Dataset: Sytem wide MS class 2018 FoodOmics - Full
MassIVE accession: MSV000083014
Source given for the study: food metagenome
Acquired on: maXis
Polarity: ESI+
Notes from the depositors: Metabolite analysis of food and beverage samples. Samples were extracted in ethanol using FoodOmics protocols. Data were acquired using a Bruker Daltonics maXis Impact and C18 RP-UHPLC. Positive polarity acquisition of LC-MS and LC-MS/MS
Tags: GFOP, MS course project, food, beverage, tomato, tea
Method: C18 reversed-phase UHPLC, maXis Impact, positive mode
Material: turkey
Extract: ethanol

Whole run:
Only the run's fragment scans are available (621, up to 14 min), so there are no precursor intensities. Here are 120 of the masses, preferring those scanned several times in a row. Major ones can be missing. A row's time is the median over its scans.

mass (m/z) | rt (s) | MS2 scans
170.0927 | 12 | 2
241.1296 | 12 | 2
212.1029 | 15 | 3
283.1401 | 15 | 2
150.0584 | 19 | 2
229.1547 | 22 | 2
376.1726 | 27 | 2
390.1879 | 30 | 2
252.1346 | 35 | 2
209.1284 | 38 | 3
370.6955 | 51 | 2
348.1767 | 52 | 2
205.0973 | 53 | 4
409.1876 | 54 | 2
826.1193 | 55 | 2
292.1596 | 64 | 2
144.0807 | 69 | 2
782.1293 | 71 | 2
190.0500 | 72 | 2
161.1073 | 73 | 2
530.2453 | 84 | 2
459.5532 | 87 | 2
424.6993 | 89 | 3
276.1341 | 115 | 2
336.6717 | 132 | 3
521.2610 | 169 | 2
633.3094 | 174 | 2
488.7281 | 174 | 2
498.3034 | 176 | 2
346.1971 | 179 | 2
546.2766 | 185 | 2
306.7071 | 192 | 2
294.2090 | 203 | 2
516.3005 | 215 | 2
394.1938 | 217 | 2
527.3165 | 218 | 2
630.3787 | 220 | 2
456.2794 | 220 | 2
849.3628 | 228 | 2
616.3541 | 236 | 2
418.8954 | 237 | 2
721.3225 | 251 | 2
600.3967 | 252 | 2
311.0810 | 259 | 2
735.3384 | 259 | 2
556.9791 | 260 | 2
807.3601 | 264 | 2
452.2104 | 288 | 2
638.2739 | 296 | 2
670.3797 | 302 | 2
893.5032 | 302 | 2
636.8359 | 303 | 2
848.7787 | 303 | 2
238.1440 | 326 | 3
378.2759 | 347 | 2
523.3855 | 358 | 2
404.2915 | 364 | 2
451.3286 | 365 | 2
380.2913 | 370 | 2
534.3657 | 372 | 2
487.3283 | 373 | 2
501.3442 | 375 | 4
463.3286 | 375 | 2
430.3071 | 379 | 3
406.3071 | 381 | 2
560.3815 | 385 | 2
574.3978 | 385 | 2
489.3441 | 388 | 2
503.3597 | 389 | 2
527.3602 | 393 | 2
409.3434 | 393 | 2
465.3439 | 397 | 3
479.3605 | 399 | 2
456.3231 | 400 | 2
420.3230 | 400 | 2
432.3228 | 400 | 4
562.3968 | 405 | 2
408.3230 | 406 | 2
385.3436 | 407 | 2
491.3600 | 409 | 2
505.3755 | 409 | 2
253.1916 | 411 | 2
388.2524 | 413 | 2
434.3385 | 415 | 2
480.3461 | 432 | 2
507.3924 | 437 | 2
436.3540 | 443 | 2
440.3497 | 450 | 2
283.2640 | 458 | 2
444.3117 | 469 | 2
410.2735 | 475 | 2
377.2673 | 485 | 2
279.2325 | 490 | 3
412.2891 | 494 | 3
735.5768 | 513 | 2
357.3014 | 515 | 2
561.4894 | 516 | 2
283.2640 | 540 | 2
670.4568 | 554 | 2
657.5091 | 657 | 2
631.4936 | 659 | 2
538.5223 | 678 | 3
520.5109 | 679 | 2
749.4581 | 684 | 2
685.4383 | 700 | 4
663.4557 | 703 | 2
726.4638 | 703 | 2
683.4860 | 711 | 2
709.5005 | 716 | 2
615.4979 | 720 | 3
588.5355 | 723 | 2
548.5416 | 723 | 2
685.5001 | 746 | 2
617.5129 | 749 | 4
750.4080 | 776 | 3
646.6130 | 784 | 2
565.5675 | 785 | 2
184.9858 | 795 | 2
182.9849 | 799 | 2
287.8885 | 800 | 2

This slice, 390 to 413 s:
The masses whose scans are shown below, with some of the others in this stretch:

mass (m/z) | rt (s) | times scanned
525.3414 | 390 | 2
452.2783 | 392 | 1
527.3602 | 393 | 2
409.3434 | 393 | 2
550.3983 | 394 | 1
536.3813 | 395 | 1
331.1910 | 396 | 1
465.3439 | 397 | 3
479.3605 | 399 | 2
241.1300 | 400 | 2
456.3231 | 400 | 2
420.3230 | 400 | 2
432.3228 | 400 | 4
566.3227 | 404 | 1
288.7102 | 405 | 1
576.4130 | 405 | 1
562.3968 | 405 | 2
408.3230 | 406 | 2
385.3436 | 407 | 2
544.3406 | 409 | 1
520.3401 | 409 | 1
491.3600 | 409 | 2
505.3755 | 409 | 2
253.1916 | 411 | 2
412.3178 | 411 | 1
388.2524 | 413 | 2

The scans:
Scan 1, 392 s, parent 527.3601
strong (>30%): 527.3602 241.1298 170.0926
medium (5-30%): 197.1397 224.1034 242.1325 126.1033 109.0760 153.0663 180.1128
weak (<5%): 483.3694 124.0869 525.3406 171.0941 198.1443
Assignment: Likely formula C30H46N4O4 ([M+H]+, ion C30H47N4O4+). Confidence 0.93. Likely class: Peptidomimetics.
Structure candidates for C30H46N4O4 [M+H]+, most likely first:
  CCCCCC=CCC=CCC=CCC=CCCCC(=O)NCCC(=O)NC(Cc1cncn1C)C(=O)O (in silico), p=19%
  other, p=81%
Fragment ions:
  109.0760: C6H9N2+
  124.0869: C6H10N3+
  126.1033: C6H12N3+
  153.0663: C7H9N2O2+
  170.0926: C7H12N3O2+
  180.1128: C9H14N3O+
  197.1397: C9H17N4O+
  224.1034: C10H14N3O3+
  241.1298: C10H17N4O3+
  483.3694: C29H47N4O2+
  527.3602: C30H47N4O4+ precursor

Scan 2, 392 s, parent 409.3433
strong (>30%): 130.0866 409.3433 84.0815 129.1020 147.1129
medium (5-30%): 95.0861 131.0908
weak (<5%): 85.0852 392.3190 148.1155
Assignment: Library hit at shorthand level: FA 18:2 amide of lysine | C24H44N2O3 | [M+H]+.
Fragment ions:
  84.0815: C5H10N+
  95.0861: C7H11+
  129.1020: C6H13N2O+
  130.0866: C6H12NO2+
  147.1129: C6H15N2O2+
  409.3433: C24H45N2O3+ precursor

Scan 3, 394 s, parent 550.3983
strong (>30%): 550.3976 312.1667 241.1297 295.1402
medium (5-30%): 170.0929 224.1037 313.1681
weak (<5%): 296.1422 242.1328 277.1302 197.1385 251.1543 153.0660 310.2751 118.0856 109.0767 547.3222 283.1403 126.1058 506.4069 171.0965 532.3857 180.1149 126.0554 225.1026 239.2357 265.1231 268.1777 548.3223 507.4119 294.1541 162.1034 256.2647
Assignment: Likely formula C29H51N5O5 ([M+H]+, ion C29H52N5O5+). Confidence 0.97.
Structure candidates for C29H51N5O5 [M+H]+, most likely first:
  CCCCCCCCCCCCCCCC(=O)NCCC(=O)NCCC(=O)NC(Cc1cncn1C)C(=O)O (in silico), p=21%
  other, p=79%
Fragment ions:
  109.0767: C6H9N2+
  118.0856: C5H12NO2+
  126.0554: C6H8NO2+
  153.0660: C7H9N2O2+
  170.0929: C7H12N3O2+
  224.1037: C10H14N3O3+
  225.1026: C14H13N2O+
  241.1297: C10H17N4O3+
  251.1543: C17H19N2+
  265.1231: C18H17O2+
  277.1302: C13H17N4O3+
  283.1403: C12H19N4O4+
  295.1402: C13H19N4O4+
  310.2751: C19H36NO2+
  312.1667: C13H22N5O4+
  506.4069: C28H52N5O3+
  532.3857: C29H50N5O4+
  550.3976: C29H52N5O5+ precursor

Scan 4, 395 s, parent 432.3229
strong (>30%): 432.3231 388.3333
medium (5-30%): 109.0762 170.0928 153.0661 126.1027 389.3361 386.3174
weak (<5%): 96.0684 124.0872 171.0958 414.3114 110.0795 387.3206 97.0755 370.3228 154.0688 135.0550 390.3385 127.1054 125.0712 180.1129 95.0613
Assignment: Likely formula C25H41N3O3 ([M+H]+, ion C25H42N3O3+). Confidence 0.98.
Fragment ions:
  97.0755: C5H9N2+
  109.0762: C6H9N2+
  124.0872: C6H10N3+
  126.1027: C6H12N3+
  135.0550: C7H7N2O+
  153.0661: C7H9N2O2+
  170.0928: C7H12N3O2+
  370.3228: C24H40N3+
  386.3174: C24H40N3O+
  388.3333: C24H42N3O+
  414.3114: C25H40N3O2+
  432.3231: C25H42N3O3+ precursor

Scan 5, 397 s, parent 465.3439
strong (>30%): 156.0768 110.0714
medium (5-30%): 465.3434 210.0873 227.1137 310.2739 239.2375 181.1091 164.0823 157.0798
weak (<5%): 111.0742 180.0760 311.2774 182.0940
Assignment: [M+H]+ of C25H44N4O4; a weak lead is CCCCCCCCCCCCCCCC(=O)NCCC(=O)NC(Cc1cnc[nH]1)C(=O)O or something close to it. Confidence 0.68.
Fragment ions:
  110.0714: C5H8N3+
  156.0768: C6H10N3O2+
  164.0823: C8H10N3O+
  181.1091: C8H13N4O+
  210.0873: C9H12N3O3+
  227.1137: C9H15N4O3+
  239.2375: C16H31O+
  310.2739: C19H36NO2+
  465.3434: C25H45N4O4+ precursor

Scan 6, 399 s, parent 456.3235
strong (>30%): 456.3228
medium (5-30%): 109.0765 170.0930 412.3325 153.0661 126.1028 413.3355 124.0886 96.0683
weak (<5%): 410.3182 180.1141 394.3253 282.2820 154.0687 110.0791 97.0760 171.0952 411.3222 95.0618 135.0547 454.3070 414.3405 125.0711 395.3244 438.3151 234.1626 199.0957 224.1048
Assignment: Likely formula C27H41N3O3 ([M+H]+, ion C27H42N3O3+). Confidence 0.91.
Fragment ions:
  97.0760: C5H9N2+
  109.0765: C6H9N2+
  126.1028: C6H12N3+
  135.0547: C7H7N2O+
  153.0661: C7H9N2O2+
  170.0930: C7H12N3O2+
  180.1141: C9H14N3O+
  410.3182: C26H40N3O+
  412.3325: C26H42N3O+
  456.3228: C27H42N3O3+ precursor

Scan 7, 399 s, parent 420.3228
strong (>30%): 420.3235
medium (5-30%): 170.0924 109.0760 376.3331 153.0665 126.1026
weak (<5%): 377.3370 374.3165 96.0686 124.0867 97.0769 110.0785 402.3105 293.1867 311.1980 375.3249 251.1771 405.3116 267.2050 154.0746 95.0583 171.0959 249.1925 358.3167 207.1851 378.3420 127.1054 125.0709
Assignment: Likely formula C24H41N3O3 ([M+H]+, ion C24H42N3O3+). Confidence 0.93.
Fragment ions:
  97.0769: C5H9N2+
  109.0760: C6H9N2+
  124.0867: C6H10N3+
  126.1026: C6H12N3+
  153.0665: C7H9N2O2+
  170.0924: C7H12N3O2+
  251.1771: C14H23N2O2+
  293.1867: C16H25N2O3+
  374.3165: C23H40N3O+
  376.3331: C23H42N3O+
  402.3105: C24H40N3O2+
  420.3235: C24H42N3O3+ precursor

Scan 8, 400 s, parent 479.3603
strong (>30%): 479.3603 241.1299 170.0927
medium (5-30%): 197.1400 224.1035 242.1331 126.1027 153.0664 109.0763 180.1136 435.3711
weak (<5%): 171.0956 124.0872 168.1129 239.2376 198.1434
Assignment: Likely CCCCCCCCCCCCCCCC(=O)NCCC(=O)NC(Cc1cncn1C)C(=O)O or a close isomer (C26H46N4O4, [M+H]+). Confidence 0.77.
Fragment ions:
  109.0763: C6H9N2+
  124.0872: C6H10N3+
  126.1027: C6H12N3+
  153.0664: C7H9N2O2+
  168.1129: C8H14N3O+
  170.0927: C7H12N3O2+
  180.1136: C9H14N3O+
  197.1400: C9H17N4O+
  224.1035: C10H14N3O3+
  241.1299: C10H17N4O3+
  435.3711: C25H47N4O2+
  479.3603: C26H47N4O4+ precursor

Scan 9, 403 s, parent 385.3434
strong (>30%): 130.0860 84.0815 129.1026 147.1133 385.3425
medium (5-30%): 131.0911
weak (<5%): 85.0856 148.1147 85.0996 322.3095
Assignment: Putatively Lys-C16:0 (C22H44N2O3, [M+H]+): CCCCCCCCCCCCCCCC(=O)NC(CCCCN)C(=O)O The spectrum does not separate it from CCCCCCCCCCCCCCCC(=O)NCCCCC(N)C(=O)O.
Fragment ions:
  84.0815: C5H10N+
  129.1026: C6H13N2O+
  130.0860: C6H12NO2+
  147.1133: C6H15N2O2+
  322.3095: C21H40NO+
  385.3425: C22H45N2O3+ precursor

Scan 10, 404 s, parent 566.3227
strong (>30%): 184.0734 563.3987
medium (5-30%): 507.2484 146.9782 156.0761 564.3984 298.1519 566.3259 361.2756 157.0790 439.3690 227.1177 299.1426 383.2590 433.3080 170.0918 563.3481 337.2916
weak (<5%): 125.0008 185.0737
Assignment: Ion formula probably C28H50NNaO7P+. Confidence 0.53.
Fragment ions:
  361.2756: C23H37O3+
  383.2590: C25H35O3+
  507.2484: C25H41NaO7P+
  566.3259: C28H50NNaO7P+ precursor

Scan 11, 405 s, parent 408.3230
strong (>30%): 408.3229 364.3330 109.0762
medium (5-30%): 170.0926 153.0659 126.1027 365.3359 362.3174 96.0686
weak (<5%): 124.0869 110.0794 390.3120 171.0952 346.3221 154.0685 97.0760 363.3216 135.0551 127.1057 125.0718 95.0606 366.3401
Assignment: Likely formula C23H41N3O3 ([M+H]+, ion C23H42N3O3+). Confidence 0.99.
Structure candidates for C23H41N3O3 [M+H]+, most likely first:
  CCCCCCCCCCCCCCCC(=O)NC(Cc1cncn1C)C(=O)O (in silico), p=22%
  other, p=78%
Fragment ions:
  97.0760: C5H9N2+
  109.0762: C6H9N2+
  124.0869: C6H10N3+
  126.1027: C6H12N3+
  135.0551: C7H7N2O+
  153.0659: C7H9N2O2+
  170.0926: C7H12N3O2+
  346.3221: C22H40N3+
  362.3174: C22H40N3O+
  364.3330: C22H42N3O+
  390.3120: C23H40N3O2+
  408.3229: C23H42N3O3+ precursor

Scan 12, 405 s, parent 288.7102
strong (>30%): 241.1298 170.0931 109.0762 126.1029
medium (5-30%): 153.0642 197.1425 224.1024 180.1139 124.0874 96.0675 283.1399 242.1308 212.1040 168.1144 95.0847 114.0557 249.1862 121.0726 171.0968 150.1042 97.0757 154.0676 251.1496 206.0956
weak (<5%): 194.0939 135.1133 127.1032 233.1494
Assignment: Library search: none. No formula scored well.

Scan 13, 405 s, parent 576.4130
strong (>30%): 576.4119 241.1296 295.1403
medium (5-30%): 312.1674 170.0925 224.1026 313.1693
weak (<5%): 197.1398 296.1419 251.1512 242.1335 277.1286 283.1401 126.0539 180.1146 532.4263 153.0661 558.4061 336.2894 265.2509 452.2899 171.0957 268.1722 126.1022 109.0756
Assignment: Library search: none. Tentative formulas, best first: C31H54N5O5+ 0.21. Low-mass fragments fit 170.0925 C7H12N3O2+.

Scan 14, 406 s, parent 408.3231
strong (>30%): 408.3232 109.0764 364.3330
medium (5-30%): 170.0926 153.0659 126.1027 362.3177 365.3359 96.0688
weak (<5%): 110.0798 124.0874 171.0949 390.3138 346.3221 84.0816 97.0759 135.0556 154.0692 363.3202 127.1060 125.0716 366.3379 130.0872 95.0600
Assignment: Likely formula C23H41N3O3 ([M+H]+, ion C23H42N3O3+). Confidence 0.99.
Structure candidates for C23H41N3O3 [M+H]+, most likely first:
  CCCCCCCCCCCCCCCC(=O)NC(Cc1cncn1C)C(=O)O (in silico), p=22%
  other, p=78%
Fragment ions:
  84.0816: C5H10N+
  97.0759: C5H9N2+
  109.0764: C6H9N2+
  124.0874: C6H10N3+
  126.1027: C6H12N3+
  135.0556: C7H7N2O+
  153.0659: C7H9N2O2+
  170.0926: C7H12N3O2+
  346.3221: C22H40N3+
  362.3177: C22H40N3O+
  364.3330: C22H42N3O+
  390.3138: C23H40N3O2+
  408.3232: C23H42N3O3+ precursor

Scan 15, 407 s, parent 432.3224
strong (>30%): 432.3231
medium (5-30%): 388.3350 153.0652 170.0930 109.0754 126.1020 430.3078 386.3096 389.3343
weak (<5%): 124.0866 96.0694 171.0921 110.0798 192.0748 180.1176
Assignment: Likely formula C25H41N3O3 ([M+H]+, ion C25H42N3O3+). Confidence 0.97.
Fragment ions:
  109.0754: C6H9N2+
  124.0866: C6H10N3+
  126.1020: C6H12N3+
  153.0652: C7H9N2O2+
  170.0930: C7H12N3O2+
  171.0921: C11H11N2+
  388.3350: C24H42N3O+
  432.3231: C25H42N3O3+ precursor

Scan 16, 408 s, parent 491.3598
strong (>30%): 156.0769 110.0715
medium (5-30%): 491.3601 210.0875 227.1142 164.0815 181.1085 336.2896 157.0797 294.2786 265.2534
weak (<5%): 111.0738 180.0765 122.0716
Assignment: A weak lead: FA 18:1 amide of carnosine, C27H46N4O4, [M+H]+. Confidence 0.67.
Fragment ions:
  110.0715: C5H8N3+
  156.0769: C6H10N3O2+
  164.0815: C8H10N3O+
  181.1085: C8H13N4O+
  210.0875: C9H12N3O3+
  227.1142: C9H15N4O3+
  265.2534: C18H33O+
  294.2786: C19H36NO+
  336.2896: C21H38NO2+
  491.3601: C27H47N4O4+ precursor

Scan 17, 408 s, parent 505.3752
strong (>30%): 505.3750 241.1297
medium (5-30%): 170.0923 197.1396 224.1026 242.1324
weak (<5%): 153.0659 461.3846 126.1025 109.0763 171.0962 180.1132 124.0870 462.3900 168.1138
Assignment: [M+H]+ of C28H48N4O4; a weak lead is CCCCCCCCC=CCCCCCCCC(=O)NCCC(=O)NC(Cc1cncn1C)C(=O)O or something close to it. Confidence 0.68.
Fragment ions:
  109.0763: C6H9N2+
  124.0870: C6H10N3+
  126.1025: C6H12N3+
  153.0659: C7H9N2O2+
  170.0923: C7H12N3O2+
  180.1132: C9H14N3O+
  197.1396: C9H17N4O+
  224.1026: C10H14N3O3+
  241.1297: C10H17N4O3+
  461.3846: C27H49N4O2+
  505.3750: C28H49N4O4+ precursor

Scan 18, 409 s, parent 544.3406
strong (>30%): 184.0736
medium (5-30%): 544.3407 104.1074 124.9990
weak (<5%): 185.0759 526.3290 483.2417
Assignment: lysophosphatidylcholine; LPC 20:4; C28H50NO7P; [M+H]+.
Fragment ions:
  104.1074: C5H14NO+
  124.9990: C2H6O4P+
  184.0736: C5H15NO4P+
  526.3290: C28H49NO6P+
  544.3407: C28H51NO7P+ precursor

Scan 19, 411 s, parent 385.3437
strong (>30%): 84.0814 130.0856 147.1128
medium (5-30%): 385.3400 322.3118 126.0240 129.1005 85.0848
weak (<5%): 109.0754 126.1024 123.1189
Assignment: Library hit: Lys-C16:0; C22H44N2O3; [M+H]+; C(CCCCCC)CCCCCCCCC(=O)NC(CCCCN)C(=O)O. Branching and double-bond position are not determined by this spectrum.
Fragment ions:
  84.0814: C5H10N+
  130.0856: C6H12NO2+
  147.1128: C6H15N2O2+
  322.3118: C21H40NO+
  385.3400: C22H45N2O3+ precursor

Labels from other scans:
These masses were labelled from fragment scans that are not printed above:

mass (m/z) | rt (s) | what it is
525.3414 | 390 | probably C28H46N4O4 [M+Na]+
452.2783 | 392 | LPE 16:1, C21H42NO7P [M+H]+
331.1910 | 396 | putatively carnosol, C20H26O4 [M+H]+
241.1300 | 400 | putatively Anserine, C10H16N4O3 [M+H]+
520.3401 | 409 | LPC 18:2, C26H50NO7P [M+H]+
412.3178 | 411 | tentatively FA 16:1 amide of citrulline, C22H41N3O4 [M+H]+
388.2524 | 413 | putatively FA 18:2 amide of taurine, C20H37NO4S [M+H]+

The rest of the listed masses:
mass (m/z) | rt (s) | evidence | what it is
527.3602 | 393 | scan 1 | probably C30H46N4O4 [M+H]+
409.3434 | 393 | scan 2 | putatively FA 18:2 amide of lysine, C24H44N2O3 [M+H]+
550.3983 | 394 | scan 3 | probably C29H51N5O5 [M+H]+
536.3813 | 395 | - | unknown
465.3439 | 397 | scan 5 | tentatively CCCCCCCCCCCCCCCC(=O)NCCC(=O)NC(Cc1cnc[nH]1)C(=O)O or an isomer, C25H44N4O4 [M+H]+
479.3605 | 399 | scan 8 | likely CCCCCCCCCCCCCCCC(=O)NCCC(=O)NC(Cc1cncn1C)C(=O)O or an isomer, C26H46N4O4 [M+H]+
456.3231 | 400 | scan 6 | probably C27H41N3O3 [M+H]+
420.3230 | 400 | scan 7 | probably C24H41N3O3 [M+H]+
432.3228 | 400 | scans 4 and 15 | probably C25H41N3O3 [M+H]+
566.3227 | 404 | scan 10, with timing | probably [M+Na]+ of the molecule that gives 544.3406 (LPC 20:4)
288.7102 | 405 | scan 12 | unknown
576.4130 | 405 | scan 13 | unknown
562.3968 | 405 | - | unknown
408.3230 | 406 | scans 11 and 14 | probably C23H41N3O3 [M+H]+
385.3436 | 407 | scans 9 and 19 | putatively Lys-C16:0 or an isomer, C22H44N2O3 [M+H]+
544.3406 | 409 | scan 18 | LPC 20:4, C28H50NO7P [M+H]+
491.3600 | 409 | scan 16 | tentatively FA 18:1 amide of carnosine, C27H46N4O4 [M+H]+
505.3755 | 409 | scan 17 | tentatively CCCCCCCCC=CCCCCCCCC(=O)NCCC(=O)NC(Cc1cncn1C)C(=O)O or an isomer, C28H48N4O4 [M+H]+
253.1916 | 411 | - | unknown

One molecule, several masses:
- At 409 s, 2 masses probably come from one molecule, LPC 20:4 (C28H50NO7P): 544.3406 [M+H]+ and 566.3227 [M+Na]+.